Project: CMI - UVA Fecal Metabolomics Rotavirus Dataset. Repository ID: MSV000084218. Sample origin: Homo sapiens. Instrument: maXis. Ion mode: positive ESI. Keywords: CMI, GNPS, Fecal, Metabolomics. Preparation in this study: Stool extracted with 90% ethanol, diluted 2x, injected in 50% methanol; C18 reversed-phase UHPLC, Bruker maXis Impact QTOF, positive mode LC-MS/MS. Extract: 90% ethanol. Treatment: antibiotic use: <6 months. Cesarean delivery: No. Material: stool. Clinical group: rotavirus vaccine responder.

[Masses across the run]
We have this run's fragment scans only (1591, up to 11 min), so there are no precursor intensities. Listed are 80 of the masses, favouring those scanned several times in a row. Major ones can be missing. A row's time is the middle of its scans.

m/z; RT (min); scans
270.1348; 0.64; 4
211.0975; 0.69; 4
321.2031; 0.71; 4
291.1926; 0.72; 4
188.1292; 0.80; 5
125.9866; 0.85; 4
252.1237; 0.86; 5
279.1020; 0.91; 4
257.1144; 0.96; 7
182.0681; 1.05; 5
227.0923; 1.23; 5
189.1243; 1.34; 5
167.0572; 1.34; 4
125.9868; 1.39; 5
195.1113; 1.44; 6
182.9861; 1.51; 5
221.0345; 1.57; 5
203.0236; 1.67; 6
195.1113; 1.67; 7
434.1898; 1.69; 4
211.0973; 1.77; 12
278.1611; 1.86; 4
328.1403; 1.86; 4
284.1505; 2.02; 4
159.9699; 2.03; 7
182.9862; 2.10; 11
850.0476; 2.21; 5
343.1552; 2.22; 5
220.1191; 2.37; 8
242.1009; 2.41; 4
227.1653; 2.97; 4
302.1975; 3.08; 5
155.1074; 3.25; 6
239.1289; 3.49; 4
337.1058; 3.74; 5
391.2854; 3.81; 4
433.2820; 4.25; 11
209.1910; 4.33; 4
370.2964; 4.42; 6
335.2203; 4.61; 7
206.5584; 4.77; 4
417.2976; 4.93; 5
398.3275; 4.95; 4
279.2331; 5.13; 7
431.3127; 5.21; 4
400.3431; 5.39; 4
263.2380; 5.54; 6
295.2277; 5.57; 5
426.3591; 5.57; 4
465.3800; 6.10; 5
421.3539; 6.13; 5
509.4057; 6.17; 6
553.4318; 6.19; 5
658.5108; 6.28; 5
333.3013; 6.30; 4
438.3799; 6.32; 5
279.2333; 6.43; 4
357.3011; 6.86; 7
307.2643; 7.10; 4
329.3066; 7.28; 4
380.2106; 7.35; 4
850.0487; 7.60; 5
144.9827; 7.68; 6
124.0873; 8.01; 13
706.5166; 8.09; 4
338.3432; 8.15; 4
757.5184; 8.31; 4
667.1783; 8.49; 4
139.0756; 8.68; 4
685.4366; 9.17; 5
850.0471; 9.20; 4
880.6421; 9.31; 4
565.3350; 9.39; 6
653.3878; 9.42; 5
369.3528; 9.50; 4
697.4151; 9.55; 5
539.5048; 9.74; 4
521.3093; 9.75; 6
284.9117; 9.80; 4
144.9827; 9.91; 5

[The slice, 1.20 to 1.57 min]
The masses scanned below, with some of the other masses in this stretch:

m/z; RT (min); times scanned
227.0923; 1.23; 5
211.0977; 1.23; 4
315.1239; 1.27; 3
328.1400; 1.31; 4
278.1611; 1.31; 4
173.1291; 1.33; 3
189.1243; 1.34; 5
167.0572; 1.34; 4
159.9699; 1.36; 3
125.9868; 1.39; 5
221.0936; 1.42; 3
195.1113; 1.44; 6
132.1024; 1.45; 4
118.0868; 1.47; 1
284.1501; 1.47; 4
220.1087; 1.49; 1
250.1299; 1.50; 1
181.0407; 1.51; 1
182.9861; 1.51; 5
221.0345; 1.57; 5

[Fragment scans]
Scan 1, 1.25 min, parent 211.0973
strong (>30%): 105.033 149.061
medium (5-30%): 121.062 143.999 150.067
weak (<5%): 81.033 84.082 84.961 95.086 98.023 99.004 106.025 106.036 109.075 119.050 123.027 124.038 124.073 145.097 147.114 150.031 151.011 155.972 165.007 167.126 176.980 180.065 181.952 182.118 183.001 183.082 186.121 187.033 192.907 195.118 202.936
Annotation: C11H15O4+; most likely C11H14O4 as [M+H]+. No structure assigned. This scan alone may not settle the call.
Peak formulas, by exact mass:
- m/z 105.033 C7H5O+
- m/z 149.061 C9H9O2+ (loss of C2H6O2)
Candidates for C11H14O4 [M+H]+, with the chance of each:
- 2-(2-Hydroxyethoxy)ethyl benzoate, O=C(OCCOCCO)c1ccccc1, p=43%
- 2-(methoxymethoxy)ethyl benzoate, COCOCCOC(=O)c1ccccc1, p=3%
- other, p=54%

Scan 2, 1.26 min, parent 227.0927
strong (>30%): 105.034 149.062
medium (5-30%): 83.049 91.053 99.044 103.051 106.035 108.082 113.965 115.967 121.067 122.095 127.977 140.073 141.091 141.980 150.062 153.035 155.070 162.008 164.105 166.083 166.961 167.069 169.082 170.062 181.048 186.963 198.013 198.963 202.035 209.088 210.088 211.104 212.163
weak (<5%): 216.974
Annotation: Tentative composition C11H15O5+. Much of the strong signal is not assigned to this ion.

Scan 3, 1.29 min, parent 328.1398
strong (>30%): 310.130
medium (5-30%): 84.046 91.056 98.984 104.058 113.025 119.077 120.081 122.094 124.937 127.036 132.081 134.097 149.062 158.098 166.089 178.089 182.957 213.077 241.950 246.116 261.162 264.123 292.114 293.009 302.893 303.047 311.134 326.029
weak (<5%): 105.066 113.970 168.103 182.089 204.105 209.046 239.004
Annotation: C15H22NO7+; most likely C15H21NO7 as [M+H]+. No structure assigned.
Peak formulas, by exact mass:
- m/z 120.081 C8H10N+
- m/z 132.081 C9H10N+
- m/z 134.097 C9H12N+
- m/z 168.103 C9H14NO2+
- m/z 209.046 C10H9O5+
- m/z 213.077 C10H13O5+
- m/z 264.123 C14H18NO4+ (loss of CH2O2 + H2O)
- m/z 310.130 C15H20NO6+ (loss of H2O)

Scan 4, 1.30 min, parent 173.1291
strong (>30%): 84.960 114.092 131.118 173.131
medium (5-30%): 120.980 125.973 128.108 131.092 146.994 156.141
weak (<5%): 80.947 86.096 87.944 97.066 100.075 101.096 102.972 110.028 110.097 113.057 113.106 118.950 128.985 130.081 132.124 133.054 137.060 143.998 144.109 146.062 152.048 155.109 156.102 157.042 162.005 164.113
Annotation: Losses from the precursor: C2H2O to 131.118. Small ions: 128.108 C7H14NO+. Formula: undetermined. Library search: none.

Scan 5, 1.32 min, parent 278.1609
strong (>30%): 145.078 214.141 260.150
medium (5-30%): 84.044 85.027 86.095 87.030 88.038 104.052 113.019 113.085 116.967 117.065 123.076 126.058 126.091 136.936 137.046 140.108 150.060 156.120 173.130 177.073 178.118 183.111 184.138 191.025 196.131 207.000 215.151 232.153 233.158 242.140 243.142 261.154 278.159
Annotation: Tentative composition C12H24NO6+. This scan alone may not settle the call.

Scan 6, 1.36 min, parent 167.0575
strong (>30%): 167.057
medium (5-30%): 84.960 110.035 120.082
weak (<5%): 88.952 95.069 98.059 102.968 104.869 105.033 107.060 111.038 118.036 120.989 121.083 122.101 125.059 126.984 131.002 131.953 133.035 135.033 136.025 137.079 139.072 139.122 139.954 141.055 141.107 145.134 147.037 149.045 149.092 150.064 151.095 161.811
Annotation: Composition C6H7N4O2+; not identified further.

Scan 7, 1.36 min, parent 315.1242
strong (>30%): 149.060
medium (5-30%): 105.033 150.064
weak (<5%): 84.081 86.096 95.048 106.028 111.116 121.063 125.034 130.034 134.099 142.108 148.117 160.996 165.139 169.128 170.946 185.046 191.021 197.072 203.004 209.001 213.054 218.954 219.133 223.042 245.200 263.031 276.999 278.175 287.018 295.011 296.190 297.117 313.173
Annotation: [M+H]+ of C18H18O5; a weak lead is Diethylene glycol dibenzoate, O=C(OCCOCCOC(=O)c1ccccc1)c1ccccc1 or something close to it. This scan alone may not settle the call.
Peak formulas, by exact mass:
- m/z 105.033 C7H5O+
- m/z 149.060 C9H9O2+
Candidates for C18H18O5 [M+H]+, with the chance of each:
- Diethylene glycol dibenzoate, O=C(OCCOCCOC(=O)c1ccccc1)c1ccccc1, p=39%
- other, p=61%

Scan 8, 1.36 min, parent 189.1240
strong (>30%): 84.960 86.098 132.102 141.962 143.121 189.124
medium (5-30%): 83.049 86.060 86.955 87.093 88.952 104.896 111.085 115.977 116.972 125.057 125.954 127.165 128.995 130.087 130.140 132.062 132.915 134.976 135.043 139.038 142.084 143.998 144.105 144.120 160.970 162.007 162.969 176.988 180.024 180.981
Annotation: [M+H]+ of C8H16N2O3; a weak lead is Gly-Leu, CC(C)CC(NC(=O)CN)C(=O)O or something close to it. Much of the strong signal is not assigned to this ion.

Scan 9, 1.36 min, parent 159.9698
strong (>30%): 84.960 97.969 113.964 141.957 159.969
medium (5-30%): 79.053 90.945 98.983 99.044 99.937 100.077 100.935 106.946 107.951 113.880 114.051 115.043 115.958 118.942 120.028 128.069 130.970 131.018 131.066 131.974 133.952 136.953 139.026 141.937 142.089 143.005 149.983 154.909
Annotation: Reads as inorganic or metal-containing ion.

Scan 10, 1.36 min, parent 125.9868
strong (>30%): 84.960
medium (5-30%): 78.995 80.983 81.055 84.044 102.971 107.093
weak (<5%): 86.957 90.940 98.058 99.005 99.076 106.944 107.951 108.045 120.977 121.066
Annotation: Likely calcium adduct ion: CaC3H4NO2+.

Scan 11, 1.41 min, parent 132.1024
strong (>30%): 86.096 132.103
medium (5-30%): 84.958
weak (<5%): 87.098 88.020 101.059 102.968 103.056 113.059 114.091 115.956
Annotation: [M+H]+ of C6H13NO2; a weak lead is Leucine, CC(C)CC(N)C(=O)O or something close to it. Class: Carboxylic acids and derivatives. This scan alone may not settle the call.
Peak formulas, by exact mass:
- m/z 86.096 C5H12N+ (loss of CH2O2)
- m/z 132.103 C6H14NO2+ (precursor)

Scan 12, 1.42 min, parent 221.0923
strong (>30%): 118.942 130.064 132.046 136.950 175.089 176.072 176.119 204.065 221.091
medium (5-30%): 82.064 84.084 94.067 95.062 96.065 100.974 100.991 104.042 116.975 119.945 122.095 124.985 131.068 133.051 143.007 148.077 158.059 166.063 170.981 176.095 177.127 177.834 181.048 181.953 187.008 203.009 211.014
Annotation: Losses from the precursor: NH3 to 204.065, CH3NO to 176.072. Formula: undetermined. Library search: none.

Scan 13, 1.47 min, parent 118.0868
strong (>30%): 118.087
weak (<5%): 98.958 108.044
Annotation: Composition C5H12NO2+; not identified further. This scan alone may not settle the call.

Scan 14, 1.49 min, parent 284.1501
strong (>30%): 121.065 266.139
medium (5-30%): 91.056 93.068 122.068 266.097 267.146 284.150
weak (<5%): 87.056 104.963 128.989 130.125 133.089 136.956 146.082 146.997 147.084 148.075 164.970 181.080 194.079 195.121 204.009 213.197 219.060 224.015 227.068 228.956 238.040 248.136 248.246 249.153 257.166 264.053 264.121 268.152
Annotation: Tentative composition C14H22NO5+. This scan alone may not settle the call.
Peak formulas, by exact mass:
- m/z 121.065 C8H9O+
- m/z 266.139 C14H20NO4+ (loss of H2O)
- m/z 284.150 C14H22NO5+ (precursor)

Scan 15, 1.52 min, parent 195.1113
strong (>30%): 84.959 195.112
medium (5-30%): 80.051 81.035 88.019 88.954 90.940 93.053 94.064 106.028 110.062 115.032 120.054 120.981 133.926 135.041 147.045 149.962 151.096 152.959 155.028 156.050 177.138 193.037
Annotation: Composition C8H16N2NaO2+; not identified further. Another ion of the same compound would help confirm this.

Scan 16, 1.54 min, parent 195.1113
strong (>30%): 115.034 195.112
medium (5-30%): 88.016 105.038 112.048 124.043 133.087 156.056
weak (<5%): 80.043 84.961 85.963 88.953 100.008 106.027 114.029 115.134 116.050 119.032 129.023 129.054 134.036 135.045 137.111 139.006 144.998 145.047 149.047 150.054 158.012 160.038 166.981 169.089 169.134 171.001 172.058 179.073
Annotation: Tentative composition C8H16N2NaO2+. Another ion of the same compound would help confirm this.

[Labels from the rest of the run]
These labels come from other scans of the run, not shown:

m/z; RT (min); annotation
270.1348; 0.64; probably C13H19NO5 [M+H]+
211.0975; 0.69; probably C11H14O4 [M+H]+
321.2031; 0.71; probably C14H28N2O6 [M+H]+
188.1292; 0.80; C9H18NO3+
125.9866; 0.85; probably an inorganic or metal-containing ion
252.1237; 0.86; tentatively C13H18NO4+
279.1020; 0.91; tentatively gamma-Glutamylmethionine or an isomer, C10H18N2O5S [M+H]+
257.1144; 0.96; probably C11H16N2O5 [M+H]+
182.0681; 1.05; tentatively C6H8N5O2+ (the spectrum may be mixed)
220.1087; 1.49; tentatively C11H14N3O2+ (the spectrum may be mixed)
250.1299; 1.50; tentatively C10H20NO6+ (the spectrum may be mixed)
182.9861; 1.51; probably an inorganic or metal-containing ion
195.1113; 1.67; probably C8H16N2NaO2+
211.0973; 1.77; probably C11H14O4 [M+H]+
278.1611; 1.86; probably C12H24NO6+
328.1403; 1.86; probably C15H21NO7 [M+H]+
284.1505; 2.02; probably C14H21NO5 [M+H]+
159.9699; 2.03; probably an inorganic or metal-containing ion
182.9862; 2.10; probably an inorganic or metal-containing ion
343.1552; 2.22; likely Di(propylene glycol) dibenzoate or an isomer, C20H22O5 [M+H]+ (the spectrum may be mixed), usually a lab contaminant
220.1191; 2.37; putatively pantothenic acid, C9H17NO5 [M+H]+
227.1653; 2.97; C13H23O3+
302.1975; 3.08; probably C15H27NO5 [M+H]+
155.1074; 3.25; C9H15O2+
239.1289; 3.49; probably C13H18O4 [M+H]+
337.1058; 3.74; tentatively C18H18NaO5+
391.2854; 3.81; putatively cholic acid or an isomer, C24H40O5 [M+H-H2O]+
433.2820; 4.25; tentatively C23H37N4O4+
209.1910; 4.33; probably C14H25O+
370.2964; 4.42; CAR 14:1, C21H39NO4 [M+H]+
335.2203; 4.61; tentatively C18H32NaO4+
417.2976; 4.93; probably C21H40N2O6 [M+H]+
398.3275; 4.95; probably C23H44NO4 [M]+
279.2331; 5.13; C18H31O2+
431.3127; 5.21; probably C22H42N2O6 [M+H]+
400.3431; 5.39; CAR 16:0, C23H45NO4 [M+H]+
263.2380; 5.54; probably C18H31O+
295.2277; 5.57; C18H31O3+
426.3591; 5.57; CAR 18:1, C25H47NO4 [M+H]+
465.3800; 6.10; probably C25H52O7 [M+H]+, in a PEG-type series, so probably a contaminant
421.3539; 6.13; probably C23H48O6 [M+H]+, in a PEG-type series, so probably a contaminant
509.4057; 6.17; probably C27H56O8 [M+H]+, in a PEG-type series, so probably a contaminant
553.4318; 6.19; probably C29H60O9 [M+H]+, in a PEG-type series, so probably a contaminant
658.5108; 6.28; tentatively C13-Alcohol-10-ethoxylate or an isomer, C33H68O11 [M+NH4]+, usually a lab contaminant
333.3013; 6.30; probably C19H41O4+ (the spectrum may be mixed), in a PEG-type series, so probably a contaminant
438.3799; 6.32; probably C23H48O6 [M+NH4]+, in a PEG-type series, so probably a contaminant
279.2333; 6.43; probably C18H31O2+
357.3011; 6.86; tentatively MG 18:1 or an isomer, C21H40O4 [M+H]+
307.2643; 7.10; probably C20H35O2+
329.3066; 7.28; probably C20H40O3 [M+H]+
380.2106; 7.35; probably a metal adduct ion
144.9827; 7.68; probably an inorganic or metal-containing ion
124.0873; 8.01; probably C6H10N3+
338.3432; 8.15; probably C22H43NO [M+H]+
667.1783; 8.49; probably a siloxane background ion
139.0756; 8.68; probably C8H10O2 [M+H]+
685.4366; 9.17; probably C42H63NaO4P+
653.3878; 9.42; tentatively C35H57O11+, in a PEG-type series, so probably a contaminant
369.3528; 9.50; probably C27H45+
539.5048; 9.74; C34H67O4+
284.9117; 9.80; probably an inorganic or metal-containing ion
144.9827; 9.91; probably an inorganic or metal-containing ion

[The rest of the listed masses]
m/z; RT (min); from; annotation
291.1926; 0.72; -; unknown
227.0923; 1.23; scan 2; tentatively C11H15O5+ (the spectrum may be mixed)
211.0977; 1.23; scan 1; probably C11H14O4 [M+H]+
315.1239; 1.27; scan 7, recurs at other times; tentatively Diethylene glycol dibenzoate or an isomer, C18H18O5 [M+H]+, usually a lab contaminant (perhaps background, or a peak's tail)
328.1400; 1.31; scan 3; probably C15H21NO7 [M+H]+
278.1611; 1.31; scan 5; tentatively C12H24NO6+
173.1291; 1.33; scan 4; unknown
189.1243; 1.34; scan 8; tentatively Gly-Leu or an isomer, C8H16N2O3 [M+H]+ (the spectrum may be mixed)
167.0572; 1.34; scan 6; probably C6H7N4O2+
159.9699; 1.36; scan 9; probably an inorganic or metal-containing ion
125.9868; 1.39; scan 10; probably a calcium adduct ion
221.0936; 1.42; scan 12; unknown
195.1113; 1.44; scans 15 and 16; probably C8H16N2NaO2+
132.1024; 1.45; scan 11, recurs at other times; tentatively Leucine or an isomer, C6H13NO2 [M+H]+ (perhaps background, or a peak's tail)
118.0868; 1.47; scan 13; probably C5H12NO2+
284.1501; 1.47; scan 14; tentatively C14H22NO5+
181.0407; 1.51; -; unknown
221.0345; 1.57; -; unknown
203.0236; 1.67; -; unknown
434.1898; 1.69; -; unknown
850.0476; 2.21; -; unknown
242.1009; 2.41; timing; probably [M+Na]+ of the molecule that gives 220.1191 (putatively pantothenic acid)
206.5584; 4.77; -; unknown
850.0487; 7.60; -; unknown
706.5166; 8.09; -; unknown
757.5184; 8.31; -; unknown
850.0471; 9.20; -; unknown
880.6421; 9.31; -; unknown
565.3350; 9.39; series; likely an ethoxylated polymer, one of a series 44.026 Da apart in neutral mass
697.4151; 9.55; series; likely an ethoxylated polymer, one of a series 44.026 Da apart in neutral mass
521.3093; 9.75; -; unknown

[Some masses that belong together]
- At 2.37 min, 2 masses probably come from one molecule, putatively pantothenic acid (C9H17NO5): 220.1191 [M+H]+ and 242.1009 [M+Na]+.